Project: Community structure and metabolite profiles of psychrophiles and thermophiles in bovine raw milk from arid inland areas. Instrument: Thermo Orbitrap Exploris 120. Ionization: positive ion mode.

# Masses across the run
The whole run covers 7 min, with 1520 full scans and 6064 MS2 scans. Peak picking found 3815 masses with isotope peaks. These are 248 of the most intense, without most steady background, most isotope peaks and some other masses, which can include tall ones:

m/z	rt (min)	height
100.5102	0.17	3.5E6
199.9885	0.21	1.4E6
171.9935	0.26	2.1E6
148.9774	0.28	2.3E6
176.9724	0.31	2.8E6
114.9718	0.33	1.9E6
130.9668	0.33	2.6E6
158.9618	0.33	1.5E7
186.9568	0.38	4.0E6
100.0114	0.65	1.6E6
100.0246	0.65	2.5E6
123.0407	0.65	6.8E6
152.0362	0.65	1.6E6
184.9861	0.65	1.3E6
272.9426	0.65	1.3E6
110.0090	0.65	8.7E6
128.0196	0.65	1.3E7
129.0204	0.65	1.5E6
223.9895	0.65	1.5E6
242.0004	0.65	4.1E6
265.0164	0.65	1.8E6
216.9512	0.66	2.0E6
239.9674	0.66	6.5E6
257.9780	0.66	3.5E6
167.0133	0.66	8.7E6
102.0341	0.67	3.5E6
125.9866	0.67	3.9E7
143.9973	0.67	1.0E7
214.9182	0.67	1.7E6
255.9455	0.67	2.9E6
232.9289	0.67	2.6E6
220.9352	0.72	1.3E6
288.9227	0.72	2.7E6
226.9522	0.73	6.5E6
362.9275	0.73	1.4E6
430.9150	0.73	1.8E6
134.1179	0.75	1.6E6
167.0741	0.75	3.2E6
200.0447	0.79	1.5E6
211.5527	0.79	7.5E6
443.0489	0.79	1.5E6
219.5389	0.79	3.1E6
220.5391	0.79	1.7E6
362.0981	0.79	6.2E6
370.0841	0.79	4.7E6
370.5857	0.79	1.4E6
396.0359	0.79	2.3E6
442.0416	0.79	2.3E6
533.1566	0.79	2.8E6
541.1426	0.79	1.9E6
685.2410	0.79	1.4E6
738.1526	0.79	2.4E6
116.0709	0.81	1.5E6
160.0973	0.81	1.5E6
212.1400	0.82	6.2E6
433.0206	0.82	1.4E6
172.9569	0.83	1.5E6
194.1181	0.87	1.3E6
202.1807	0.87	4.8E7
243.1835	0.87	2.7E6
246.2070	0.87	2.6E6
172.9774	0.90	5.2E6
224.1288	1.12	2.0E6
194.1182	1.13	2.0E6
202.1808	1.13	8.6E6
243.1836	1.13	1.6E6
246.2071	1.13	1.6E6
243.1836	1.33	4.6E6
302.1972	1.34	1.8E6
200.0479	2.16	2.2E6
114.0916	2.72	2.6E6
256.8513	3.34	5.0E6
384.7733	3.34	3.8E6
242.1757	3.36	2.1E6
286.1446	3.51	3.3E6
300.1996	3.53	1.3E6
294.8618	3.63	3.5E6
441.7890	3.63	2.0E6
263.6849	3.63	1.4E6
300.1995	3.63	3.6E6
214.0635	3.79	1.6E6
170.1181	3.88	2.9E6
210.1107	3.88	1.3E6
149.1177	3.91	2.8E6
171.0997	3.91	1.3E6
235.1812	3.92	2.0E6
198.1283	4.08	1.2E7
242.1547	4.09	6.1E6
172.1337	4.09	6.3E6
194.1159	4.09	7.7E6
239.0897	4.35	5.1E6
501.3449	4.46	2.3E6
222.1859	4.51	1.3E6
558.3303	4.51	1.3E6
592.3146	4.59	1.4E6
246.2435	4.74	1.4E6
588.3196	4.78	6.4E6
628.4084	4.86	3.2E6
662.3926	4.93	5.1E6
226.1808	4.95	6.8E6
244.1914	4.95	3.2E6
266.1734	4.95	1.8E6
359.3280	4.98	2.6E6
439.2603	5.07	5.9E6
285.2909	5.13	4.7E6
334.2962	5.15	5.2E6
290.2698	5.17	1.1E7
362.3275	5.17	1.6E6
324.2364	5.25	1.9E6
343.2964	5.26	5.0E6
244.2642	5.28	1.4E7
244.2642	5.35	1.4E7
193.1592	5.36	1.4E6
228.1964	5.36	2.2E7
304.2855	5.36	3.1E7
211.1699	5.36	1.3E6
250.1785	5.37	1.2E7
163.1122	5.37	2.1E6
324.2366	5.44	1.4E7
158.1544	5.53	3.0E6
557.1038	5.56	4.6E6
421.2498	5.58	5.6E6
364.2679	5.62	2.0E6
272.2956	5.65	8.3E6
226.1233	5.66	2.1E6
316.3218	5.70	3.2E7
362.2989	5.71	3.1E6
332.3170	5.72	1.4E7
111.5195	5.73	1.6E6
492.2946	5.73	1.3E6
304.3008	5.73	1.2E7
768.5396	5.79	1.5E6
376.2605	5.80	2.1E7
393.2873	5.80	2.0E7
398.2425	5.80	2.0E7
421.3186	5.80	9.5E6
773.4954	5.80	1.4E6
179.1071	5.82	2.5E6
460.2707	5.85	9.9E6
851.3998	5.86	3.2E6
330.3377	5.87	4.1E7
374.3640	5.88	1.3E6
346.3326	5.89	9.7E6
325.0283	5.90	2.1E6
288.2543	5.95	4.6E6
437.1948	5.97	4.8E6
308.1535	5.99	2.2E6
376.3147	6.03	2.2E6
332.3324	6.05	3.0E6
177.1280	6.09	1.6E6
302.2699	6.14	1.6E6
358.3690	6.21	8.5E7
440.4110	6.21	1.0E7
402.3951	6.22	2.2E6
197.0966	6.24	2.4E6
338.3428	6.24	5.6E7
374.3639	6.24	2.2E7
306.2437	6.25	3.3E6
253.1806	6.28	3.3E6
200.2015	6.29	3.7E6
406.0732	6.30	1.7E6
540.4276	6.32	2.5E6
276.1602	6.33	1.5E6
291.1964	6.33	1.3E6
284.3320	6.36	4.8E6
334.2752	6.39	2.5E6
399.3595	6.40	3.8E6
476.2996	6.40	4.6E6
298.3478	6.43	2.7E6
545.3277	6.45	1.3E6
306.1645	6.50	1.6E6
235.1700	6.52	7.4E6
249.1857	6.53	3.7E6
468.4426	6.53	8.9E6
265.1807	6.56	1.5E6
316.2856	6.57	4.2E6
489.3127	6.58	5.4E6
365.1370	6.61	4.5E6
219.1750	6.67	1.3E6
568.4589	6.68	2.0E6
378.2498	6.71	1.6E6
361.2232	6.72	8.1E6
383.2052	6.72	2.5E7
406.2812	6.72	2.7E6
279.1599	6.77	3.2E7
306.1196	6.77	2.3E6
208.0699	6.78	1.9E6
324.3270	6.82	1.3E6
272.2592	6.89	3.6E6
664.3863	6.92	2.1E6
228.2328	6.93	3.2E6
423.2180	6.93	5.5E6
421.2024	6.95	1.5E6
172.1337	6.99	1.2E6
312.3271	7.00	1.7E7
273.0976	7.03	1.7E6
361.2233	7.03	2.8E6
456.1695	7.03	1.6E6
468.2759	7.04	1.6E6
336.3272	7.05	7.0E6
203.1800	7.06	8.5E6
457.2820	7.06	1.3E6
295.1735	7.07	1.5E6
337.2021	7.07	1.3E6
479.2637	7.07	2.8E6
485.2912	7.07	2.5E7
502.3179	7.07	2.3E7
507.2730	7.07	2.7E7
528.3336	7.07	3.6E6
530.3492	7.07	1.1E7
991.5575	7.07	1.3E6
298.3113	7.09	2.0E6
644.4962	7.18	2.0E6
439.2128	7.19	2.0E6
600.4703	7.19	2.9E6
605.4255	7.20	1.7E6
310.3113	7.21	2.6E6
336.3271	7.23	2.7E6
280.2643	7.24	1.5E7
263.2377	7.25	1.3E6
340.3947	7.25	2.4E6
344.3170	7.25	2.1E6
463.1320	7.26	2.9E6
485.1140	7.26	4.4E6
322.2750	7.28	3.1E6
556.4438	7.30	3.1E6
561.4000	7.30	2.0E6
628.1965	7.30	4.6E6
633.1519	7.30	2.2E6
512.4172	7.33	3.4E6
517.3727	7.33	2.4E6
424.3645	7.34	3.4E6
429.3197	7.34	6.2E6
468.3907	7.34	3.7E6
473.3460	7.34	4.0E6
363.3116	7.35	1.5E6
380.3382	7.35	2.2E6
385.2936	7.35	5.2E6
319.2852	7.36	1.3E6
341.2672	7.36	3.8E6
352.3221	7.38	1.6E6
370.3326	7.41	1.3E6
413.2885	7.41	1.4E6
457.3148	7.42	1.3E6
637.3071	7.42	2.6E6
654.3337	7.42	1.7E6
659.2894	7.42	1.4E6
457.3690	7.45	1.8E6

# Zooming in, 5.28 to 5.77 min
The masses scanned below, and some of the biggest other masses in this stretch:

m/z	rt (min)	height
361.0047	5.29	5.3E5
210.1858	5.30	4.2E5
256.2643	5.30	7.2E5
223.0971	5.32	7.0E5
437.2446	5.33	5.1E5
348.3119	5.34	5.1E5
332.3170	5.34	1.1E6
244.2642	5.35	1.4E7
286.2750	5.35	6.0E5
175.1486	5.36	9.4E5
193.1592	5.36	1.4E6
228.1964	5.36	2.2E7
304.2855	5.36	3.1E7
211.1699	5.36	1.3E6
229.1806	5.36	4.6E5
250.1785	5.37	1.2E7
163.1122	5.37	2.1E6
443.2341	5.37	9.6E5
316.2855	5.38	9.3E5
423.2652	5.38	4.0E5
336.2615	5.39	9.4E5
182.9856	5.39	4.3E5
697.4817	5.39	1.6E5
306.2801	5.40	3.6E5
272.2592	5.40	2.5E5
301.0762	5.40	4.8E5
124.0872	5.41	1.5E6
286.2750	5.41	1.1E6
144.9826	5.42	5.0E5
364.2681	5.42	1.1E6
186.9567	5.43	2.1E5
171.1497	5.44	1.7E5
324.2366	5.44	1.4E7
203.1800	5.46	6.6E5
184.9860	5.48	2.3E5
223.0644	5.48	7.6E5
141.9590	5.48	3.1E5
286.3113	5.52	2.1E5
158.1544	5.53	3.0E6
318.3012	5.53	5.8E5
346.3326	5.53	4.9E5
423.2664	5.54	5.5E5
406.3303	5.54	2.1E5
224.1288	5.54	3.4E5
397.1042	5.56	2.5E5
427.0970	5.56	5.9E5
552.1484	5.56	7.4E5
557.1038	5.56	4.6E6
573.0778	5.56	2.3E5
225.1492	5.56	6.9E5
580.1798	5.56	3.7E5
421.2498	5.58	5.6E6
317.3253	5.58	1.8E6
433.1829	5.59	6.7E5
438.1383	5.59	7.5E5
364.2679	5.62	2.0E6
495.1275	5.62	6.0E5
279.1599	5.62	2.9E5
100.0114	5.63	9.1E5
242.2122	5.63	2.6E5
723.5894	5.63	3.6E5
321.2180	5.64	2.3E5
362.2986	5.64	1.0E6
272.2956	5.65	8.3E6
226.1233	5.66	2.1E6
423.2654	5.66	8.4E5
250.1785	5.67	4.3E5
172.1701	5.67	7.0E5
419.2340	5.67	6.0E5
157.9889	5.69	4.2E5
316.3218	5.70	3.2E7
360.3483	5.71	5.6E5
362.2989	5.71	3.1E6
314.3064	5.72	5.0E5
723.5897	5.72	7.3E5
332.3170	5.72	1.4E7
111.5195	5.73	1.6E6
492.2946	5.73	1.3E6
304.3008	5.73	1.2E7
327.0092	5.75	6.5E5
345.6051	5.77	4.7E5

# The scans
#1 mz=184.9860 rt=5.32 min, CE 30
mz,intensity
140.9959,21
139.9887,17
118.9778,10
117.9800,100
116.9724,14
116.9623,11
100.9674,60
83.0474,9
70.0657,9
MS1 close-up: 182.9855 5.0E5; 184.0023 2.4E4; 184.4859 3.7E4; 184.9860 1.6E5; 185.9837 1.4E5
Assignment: Likely inorganic or metal-containing ion. (p = 0.80)

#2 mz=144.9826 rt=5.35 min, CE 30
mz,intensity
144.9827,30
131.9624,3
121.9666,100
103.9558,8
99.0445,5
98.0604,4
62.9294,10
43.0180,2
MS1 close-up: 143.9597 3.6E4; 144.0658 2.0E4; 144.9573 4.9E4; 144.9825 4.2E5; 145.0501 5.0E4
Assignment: Likely inorganic or metal-containing ion. (p = 0.80)

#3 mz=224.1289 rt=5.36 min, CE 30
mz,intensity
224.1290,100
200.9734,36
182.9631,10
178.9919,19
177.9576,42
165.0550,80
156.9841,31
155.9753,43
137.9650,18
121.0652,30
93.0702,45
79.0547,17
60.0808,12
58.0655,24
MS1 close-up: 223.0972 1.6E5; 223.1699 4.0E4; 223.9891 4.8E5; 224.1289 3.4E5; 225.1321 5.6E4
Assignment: Tentative composition C12H18NO3+. The spectrum may be mixed.

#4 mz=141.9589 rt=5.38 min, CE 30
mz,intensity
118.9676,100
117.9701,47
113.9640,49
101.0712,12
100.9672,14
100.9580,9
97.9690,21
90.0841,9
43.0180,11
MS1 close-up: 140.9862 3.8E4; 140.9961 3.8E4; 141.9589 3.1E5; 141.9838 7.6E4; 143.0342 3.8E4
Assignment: Likely inorganic or metal-containing ion. (p = 0.80)

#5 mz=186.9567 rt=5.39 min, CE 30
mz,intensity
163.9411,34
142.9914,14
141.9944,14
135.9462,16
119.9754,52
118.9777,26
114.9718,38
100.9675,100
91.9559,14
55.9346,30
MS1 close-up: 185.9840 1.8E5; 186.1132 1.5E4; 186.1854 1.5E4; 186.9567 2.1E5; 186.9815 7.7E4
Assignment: Likely inorganic or metal-containing ion. (p = 0.80)

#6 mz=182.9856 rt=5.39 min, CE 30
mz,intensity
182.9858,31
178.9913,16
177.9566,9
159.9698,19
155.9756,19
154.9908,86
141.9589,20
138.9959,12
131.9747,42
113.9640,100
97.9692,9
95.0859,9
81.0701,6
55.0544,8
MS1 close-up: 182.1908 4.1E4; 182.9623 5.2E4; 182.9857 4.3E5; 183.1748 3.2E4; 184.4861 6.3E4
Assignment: Neutral losses: HCN to 155.9756, CO to 154.9908, CO2 to 138.9959.

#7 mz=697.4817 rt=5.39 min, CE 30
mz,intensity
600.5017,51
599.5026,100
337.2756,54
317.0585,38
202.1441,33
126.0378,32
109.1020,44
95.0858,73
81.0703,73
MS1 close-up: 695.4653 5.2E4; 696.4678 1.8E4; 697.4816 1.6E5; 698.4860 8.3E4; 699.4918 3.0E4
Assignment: Ion formula C39H70O8P+; adduct and structure open.

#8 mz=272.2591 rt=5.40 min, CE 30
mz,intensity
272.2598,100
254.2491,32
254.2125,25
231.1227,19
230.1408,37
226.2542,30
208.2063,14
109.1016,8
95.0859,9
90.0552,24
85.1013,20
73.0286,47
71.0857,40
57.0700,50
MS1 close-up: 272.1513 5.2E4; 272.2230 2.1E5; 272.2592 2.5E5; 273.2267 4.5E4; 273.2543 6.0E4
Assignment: Ion C16H34NO2+, likely [M+H]+ of C16H33NO2; structure open. (p = 0.71) The spectrum may be mixed.
Fragment ions: 57.0700 C4H9+; 71.0857 C5H11+; 73.0286 C3H5O2+ (C13H29N lost); 85.1013 C6H13+ (C10H21NO2 lost); 90.0552 C3H8NO2+ (C13H26 lost); 95.0859 C7H11+; 109.1016 C8H13+; 208.2063 C14H26N+; 226.2542 C15H32N+ (CH2O2 lost); 254.2491 C16H32NO+ (H2O lost); 272.2598 C16H34NO2+ (precursor)

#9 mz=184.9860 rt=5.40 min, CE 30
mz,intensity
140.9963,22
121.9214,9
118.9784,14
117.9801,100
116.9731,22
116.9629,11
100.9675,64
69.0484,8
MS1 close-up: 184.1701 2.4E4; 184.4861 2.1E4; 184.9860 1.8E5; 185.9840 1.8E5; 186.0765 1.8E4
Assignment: Likely inorganic or metal-containing ion. (p = 0.80)

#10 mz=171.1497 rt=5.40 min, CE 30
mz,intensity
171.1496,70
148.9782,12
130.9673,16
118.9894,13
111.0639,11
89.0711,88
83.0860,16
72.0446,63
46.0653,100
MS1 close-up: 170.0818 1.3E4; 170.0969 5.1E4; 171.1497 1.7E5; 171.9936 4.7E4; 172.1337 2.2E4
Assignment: [M+H]+ of C9H18N2O, probably 3-Cyclohexyl-1,1-dimethylurea, CN(C)C(=O)NC1CCCCC1. (p = 0.89). Likely class: Organic carbonic acids and derivatives.
Ranked candidates for C9H18N2O [M+H]+: 3-Cyclohexyl-1,1-dimethylurea, CN(C)C(=O)NC1CCCCC1, p=89%; none of these, p=11%
Fragment ions: 46.0653 C2H8N+ (C7H11NO lost); 72.0446 C3H6NO+ (C6H13N lost); 83.0860 C6H11+ (*C1CCCCC1); 89.0711 C3H9N2O+ (C6H10 lost); 171.1496 C9H19N2O+ (precursor)

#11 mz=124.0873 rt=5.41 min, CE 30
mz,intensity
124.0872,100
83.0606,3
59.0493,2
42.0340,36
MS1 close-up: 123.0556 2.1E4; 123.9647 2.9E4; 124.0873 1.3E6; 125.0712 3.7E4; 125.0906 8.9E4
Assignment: [M+H]+ of C6H9N3; best candidate, uncertain: 3,3'-Iminobispropanenitrile, N#CCCNCCC#N. (p = 0.66). Likely class: Organonitrogen compounds.
Ranked candidates for C6H9N3 [M+H]+: 3,3'-Iminobispropanenitrile, N#CCCNCCC#N, p=66%; none of these, p=34%
Fragment ions: 42.0340 C2H4N+ (C4H6N2 lost); 83.0606 C4H7N2+ (C2H3N lost); 124.0872 C6H10N3+ (precursor)

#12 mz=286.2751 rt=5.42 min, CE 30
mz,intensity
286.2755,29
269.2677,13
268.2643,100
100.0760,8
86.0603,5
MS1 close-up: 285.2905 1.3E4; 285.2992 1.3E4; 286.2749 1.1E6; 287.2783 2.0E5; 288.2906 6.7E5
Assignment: Ion C17H36NO2+, likely [M+H]+ of C17H35NO2; structure open. (p = 0.88).
Fragment ions: 86.0603 C4H8NO+; 100.0760 C5H10NO+ (C12H26O lost); 268.2643 C17H34NO+ (H2O lost); 286.2755 C17H36NO2+ (precursor)

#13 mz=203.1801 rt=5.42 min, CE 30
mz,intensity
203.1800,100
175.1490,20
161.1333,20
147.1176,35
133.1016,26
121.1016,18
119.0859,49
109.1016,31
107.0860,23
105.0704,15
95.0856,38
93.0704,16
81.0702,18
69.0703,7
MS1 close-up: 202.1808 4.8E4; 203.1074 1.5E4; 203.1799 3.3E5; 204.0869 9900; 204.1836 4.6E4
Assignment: Ion formula C15H23+; adduct and structure open. (p = 1.00).
Fragment ions: 69.0703 C5H9+ (C10H14 lost); 81.0702 C6H9+ (C9H14 lost); 93.0704 C7H9+ (C8H14 lost); 95.0856 C7H11+ (C8H12 lost); 105.0704 C8H9+ (C7H14 lost); 107.0860 C8H11+ (C7H12 lost); 109.1016 C8H13+ (C7H10 lost); 119.0859 C9H11+ (C6H12 lost); 121.1016 C9H13+ (C6H10 lost); 133.1016 C10H13+ (C5H10 lost); 147.1176 C11H15+ (C4H8 lost); 161.1333 C12H17+ (C3H6 lost); 175.1490 C13H19+ (C2H4 lost); 203.1800 C15H23+ (precursor)

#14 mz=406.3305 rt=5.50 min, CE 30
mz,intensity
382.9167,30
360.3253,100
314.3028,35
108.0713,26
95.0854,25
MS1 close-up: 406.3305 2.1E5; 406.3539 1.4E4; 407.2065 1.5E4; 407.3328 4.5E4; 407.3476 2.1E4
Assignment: Ion formula C23H45NNaO3+; adduct and structure open. Another ion of the same compound would help confirm this. (p = 0.91).
Fragment ions: 95.0854 C7H11+; 360.3253 C22H43NNaO+ (CH2O2 lost)

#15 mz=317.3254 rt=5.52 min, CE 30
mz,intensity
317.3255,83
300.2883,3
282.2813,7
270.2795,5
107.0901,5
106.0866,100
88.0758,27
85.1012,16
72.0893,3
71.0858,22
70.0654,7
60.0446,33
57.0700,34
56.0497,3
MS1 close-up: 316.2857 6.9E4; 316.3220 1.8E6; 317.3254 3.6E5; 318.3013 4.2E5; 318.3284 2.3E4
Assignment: Ion formula C19H42NO2+; adduct and structure open. The selected precursor is its M+1 isotope peak. (p = 0.91)

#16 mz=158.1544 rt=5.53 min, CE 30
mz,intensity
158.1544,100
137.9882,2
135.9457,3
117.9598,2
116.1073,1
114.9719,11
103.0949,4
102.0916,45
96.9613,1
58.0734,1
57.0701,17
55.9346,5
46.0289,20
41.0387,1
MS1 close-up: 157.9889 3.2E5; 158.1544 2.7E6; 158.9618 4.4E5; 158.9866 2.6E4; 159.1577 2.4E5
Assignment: Ion C9H20NO+, likely [M+H]+ of C9H19NO; structure open. (p = 0.95).
Fragment ions: 46.0289 CH4NO+ (C8H16 lost); 57.0701 C4H9+ (C5H11NO lost); 102.0916 C5H12NO+ (C4H8 lost); 158.1544 C9H20NO+ (precursor)

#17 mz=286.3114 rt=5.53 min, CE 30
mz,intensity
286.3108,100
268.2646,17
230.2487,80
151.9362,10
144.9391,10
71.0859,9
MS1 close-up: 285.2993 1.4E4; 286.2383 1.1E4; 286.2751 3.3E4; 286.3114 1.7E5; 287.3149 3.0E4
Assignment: Ion formula C18H40NO+; adduct and structure open. (p = 0.98).
Fragment ions: 71.0859 C5H11+; 230.2487 C14H32NO+ (C4H8 lost); 286.3108 C18H40NO+ (precursor)

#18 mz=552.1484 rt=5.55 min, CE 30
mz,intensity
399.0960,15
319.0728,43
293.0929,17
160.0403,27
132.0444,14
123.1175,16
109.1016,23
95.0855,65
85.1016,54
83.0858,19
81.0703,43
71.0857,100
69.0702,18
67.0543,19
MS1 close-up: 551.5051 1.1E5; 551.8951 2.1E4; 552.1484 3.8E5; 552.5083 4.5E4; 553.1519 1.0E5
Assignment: Ranked ion formulas (unconfirmed): C24H30N3O8S2+ 0.39. Fragments with one fitting formula: 132.0444 C8H6NO+, 123.1175 C9H15+, 109.1016 C8H13+, 95.0855 C7H11+, 85.1016 C6H13+, 83.0858 C6H11+, 81.0703 C6H9+, 71.0857 C5H11+, 69.0702 C5H9+, 67.0543 C5H7+.

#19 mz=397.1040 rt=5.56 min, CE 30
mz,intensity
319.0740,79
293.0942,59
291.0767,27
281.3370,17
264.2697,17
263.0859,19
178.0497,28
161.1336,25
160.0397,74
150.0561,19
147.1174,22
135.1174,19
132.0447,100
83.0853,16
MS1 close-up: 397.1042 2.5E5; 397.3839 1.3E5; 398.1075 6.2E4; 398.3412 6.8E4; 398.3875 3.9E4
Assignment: Fragments with one fitting formula: 147.1174 C11H15+, 135.1174 C10H15+, 83.0853 C6H11+.

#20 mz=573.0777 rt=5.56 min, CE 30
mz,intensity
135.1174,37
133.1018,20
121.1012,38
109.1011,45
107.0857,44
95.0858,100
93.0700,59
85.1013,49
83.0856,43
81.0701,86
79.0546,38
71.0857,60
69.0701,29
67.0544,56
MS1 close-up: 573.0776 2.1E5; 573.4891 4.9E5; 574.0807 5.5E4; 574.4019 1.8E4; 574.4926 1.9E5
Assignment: Fragments with one fitting formula: 135.1174 C10H15+, 133.1018 C10H13+, 121.1012 C9H13+, 109.1011 C8H13+, 107.0857 C8H11+, 95.0858 C7H11+, 93.0700 C7H9+, 85.1013 C6H13+, 83.0856 C6H11+, 81.0701 C6H9+, 79.0546 C6H7+, 71.0857 C5H11+, 69.0701 C5H9+, 67.0544 C5H7+. The spectrum may be mixed.

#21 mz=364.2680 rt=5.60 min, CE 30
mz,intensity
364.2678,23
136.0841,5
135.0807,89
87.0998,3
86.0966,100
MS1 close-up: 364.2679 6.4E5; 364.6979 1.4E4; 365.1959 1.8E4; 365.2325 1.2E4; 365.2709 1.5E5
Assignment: Formula C22H37NOS ([M+H]+), rings plus double bonds: 5. No structure assigned.
Fragment ions: 86.0966 C5H12N+; 135.0807 C9H11O+; 364.2678 C22H38NOS+ (precursor)

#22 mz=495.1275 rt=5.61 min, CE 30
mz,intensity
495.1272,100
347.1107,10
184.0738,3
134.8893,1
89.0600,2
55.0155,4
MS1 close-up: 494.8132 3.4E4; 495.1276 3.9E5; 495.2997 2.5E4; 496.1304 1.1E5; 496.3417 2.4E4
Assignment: Ranked ion formulas (unconfirmed): C24H24NaO10+ 0.76. Top candidate: [M+Na]+ of C24H24O10. Assuming C24H24NaO10+: assigned ions: 347.1107 C16H20NaO7+, 89.0600 C4H9O2+, 55.0155 CH4NaO+.

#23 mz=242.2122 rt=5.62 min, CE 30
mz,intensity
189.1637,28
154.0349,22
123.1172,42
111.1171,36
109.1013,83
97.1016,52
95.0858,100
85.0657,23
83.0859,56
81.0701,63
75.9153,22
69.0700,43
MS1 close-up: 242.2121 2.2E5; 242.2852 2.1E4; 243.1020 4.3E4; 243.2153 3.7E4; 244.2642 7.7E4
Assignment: Ion formula C14H28NO2+; adduct and structure open. (p = 1.00).
Fragment ions: 69.0700 C5H9+ (C9H19NO2 lost); 81.0701 C6H9+ (C8H19NO2 lost); 83.0859 C6H11+ (C8H17NO2 lost); 85.0657 C5H9O+ (C9H19NO lost); 95.0858 C7H11+ (C7H17NO2 lost); 97.1016 C7H13+ (C7H15NO2 lost); 109.1013 C8H13+ (C6H15NO2 lost); 111.1171 C8H15+ (C6H13NO2 lost); 123.1172 C9H15+ (C5H13NO2 lost); 189.1637 C14H21+ (2 H2O + NH3 lost)

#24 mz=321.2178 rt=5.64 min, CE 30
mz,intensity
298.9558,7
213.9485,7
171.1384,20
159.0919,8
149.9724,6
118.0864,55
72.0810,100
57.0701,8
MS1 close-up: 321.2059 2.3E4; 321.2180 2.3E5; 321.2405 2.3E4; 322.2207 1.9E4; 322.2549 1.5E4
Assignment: Ranked ion formulas (unconfirmed): C18H29N2O3+ 0.67. Top candidate: [M+H]+ of C18H28N2O3. Assuming C18H29N2O3+: assigned product ions: 171.1384 C10H19O2+, 159.0919 C10H11N2+, 118.0864 C5H12NO2+, 72.0810 C4H10N+, 57.0701 C4H9+.

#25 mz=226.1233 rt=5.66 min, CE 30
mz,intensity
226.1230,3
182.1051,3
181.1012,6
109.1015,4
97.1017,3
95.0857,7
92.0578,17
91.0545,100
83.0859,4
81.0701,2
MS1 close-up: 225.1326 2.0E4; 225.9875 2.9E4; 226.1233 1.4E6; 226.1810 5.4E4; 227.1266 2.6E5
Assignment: Ion formula C15H16NO+; adduct and structure open. (p = 1.00).
Fragment ions: 91.0545 C7H7+ (C8H9NO lost); 95.0857 C7H11+ (C8H5NO lost); 181.1012 C14H13+ (CH3NO lost); 226.1230 C15H16NO+ (precursor)

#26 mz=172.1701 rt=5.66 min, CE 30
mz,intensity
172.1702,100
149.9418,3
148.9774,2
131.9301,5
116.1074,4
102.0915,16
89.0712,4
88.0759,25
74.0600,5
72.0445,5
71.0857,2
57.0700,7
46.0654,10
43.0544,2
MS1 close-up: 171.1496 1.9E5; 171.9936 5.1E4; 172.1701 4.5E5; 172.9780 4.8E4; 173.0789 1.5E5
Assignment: Ion C10H22NO+, likely [M+H]+ of C10H21NO; structure open. (p = 1.00).
Ranked candidates for C10H21NO [M+H]+: Decanamide, CCCCCCCCCC(N)=O, p=35%; none of these, p=65%
Fragment ions: 43.0544 C3H7+ (C7H15NO lost); 46.0654 C2H8N+ (C8H14O lost); 57.0700 C4H9+ (C6H13NO lost); 71.0857 C5H11+ (C5H11NO lost); 72.0445 C3H6NO+ (C7H16 lost); 74.0600 C3H8NO+ (C7H14 lost); 88.0759 C4H10NO+ (C6H12 lost); 102.0915 C5H12NO+ (C5H10 lost); 116.1074 C6H14NO+ (C4H8 lost); 172.1702 C10H22NO+ (precursor)

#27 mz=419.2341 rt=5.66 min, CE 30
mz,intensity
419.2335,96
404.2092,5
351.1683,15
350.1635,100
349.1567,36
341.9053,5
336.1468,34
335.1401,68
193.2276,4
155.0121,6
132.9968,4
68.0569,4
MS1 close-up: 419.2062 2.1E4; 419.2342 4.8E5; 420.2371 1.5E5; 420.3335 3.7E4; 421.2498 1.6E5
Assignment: Tentative composition C26H31N2O3+. (p = 0.63).
Ranked candidates for C26H30N2O3 [M+H]+: COc1cc(O)c(-c2cc(-c3ccc(O)cc3)nc(C(C)(C)C)n2)cc1CC=C(C)C, p=42%; CCCCc1nc(-c2ccc(O)cc2)cc(-c2cc(CC=C(C)C)c(OC)cc2O)n1, p=3%; none of these, p=55%
Fragment ions: 335.1401 C20H19N2O3+ (C6H12 lost); 349.1567 C21H21N2O3+ (C5H10 lost); 350.1635 C21H22N2O3+•; 419.2335 C26H31N2O3+ (precursor)

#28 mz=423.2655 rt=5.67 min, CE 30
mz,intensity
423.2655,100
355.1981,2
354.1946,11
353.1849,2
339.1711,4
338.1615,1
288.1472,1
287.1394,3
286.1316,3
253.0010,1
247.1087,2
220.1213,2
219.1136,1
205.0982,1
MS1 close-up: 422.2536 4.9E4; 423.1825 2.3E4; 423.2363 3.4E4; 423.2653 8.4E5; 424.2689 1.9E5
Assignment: Tentative composition C26H35N2O3+. (p = 0.58).
Fragment ions: 205.0982 C11H13N2O2+; 219.1136 C12H15N2O2+; 220.1213 C12H16N2O2+•; 247.1087 C13H15N2O3+ (C13H20 lost); 286.1316 C16H18N2O3+•; 287.1394 C16H19N2O3+ (C10H16 lost); 339.1711 C20H23N2O3+ (C6H12 lost); 354.1946 C21H26N2O3+•; 423.2655 C26H35N2O3+ (precursor)

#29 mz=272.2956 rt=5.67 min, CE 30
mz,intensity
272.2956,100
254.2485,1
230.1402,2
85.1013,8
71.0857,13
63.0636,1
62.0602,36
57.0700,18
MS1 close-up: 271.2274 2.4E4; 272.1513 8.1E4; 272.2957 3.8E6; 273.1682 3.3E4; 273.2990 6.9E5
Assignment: Ion C17H38NO+, likely [M+H]+ of C17H37NO; structure open. (p = 0.99).
Ranked candidates for C17H37NO [M+H]+: CCCCCCCCCCCCCC(C)NCCO (in silico), p=12%; 2-pentadecoxyethanamine, CCCCCCCCCCCCCCCOCCN, p=10%; none of these, p=78%
Fragment ions: 57.0700 C4H9+; 62.0602 C2H8NO+; 71.0857 C5H11+; 85.1013 C6H13+ (C11H25NO lost); 272.2956 C17H38NO+ (precursor)

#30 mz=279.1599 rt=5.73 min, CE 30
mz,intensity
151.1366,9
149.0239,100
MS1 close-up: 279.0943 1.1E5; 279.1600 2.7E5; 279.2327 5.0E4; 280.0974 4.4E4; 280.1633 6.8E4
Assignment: Ion formula C16H23O4+; adduct and structure open. (p = 0.98). Likely class: Benzene and substituted derivatives. This scan alone may not settle the call.
Fragment ions: 149.0239 C8H5O3+ (C8H18O lost)

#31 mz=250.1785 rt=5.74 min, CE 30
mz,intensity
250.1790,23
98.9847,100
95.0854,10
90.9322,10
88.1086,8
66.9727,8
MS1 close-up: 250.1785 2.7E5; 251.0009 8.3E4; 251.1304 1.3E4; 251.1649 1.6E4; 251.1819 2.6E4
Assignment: Ion formula C13H25NNaO2+; adduct and structure open. Another ion of the same compound would help confirm this.

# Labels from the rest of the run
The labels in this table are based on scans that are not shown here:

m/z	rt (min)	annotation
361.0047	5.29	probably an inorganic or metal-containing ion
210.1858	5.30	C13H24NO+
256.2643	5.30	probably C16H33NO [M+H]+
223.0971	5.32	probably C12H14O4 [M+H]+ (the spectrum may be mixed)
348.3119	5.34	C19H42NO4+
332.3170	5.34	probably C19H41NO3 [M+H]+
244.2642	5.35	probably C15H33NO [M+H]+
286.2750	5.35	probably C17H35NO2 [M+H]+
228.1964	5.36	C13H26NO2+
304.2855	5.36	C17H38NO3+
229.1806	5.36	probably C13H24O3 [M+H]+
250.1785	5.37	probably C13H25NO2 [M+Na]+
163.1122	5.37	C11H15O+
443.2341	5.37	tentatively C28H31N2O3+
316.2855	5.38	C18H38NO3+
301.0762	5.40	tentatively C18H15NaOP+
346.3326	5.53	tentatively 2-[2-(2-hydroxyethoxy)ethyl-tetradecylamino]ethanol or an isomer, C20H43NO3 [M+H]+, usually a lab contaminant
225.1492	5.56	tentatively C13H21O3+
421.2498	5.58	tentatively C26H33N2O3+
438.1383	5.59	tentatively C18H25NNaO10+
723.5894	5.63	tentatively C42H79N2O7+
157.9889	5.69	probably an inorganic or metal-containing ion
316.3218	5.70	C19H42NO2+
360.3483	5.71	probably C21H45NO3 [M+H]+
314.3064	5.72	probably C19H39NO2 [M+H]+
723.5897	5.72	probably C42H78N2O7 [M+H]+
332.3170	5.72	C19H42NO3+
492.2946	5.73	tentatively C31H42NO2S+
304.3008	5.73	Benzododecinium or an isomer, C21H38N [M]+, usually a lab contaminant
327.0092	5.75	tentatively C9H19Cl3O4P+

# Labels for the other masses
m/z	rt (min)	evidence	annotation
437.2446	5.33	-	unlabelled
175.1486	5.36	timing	probably [M+H-2H2O]+ of the molecule that gives 228.1964 (C13H22O2)
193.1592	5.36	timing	probably [M+H-2H2O]+ of the molecule that gives 229.1806 (C13H24O3)
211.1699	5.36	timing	probably [M+H-H2O]+ of the molecule that gives 229.1806 (C13H24O3)
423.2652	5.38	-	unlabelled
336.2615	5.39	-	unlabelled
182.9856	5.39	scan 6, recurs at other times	unlabelled (perhaps background, or a peak's tail)
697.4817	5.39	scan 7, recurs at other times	probably C39H70O8P+ (perhaps background, or a peak's tail)
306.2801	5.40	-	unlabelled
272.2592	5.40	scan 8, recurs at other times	probably C16H33NO2 [M+H]+ (the spectrum may be mixed) (perhaps background, or a peak's tail)
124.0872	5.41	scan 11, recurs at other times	tentatively 3,3'-Iminobispropanenitrile, C6H9N3 [M+H]+ (perhaps background, or a peak's tail)
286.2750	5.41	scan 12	probably C17H35NO2 [M+H]+
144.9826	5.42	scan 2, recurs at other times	probably an inorganic or metal-containing ion (perhaps background, or a peak's tail)
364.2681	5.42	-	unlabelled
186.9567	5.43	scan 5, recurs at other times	probably an inorganic or metal-containing ion (perhaps background, or a peak's tail)
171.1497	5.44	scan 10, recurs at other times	likely 3-Cyclohexyl-1,1-dimethylurea, C9H18N2O [M+H]+ (perhaps background, or a peak's tail)
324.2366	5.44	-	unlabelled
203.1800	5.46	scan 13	C15H23+
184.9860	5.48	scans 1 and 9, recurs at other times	probably an inorganic or metal-containing ion (perhaps background, or a peak's tail)
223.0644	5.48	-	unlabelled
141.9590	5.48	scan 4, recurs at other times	probably an inorganic or metal-containing ion (perhaps background, or a peak's tail)
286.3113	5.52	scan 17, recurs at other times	C18H40NO+ (perhaps background, or a peak's tail)
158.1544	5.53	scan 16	probably C9H19NO [M+H]+
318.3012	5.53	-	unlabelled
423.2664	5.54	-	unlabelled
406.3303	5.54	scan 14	probably C23H45NNaO3+
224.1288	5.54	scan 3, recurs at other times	tentatively C12H18NO3+ (the spectrum may be mixed) (perhaps background, or a peak's tail)
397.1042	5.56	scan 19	unlabelled
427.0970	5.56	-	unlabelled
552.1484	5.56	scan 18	unlabelled
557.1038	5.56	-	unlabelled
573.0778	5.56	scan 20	unlabelled
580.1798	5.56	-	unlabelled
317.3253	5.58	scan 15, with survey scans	probably an isotope peak of 316.3219
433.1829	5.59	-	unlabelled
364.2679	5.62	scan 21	probably C22H37NOS [M+H]+
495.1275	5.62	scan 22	unlabelled
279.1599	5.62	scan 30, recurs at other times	probably C16H23O4+ (perhaps background, or a peak's tail)
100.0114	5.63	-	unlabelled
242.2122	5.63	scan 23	C14H28NO2+
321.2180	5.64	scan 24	unlabelled
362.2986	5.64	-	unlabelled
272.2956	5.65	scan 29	probably C17H37NO [M+H]+
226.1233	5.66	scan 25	C15H16NO+
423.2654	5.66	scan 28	tentatively C26H35N2O3+
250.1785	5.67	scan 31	probably C13H25NNaO2+
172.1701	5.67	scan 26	probably C10H21NO [M+H]+
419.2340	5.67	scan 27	tentatively C26H31N2O3+
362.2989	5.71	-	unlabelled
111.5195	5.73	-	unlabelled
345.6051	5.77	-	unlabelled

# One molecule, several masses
- At 5.36 min, 2 masses probably come from one molecule, C13H22O2: 228.1964 [M+NH4]+ and 175.1486 [M+H-2H2O]+.
- At 5.36 min, 3 masses probably come from one molecule, C13H24O3: 229.1806 [M+H]+, 211.1699 [M+H-H2O]+ and 193.1592 [M+H-2H2O]+.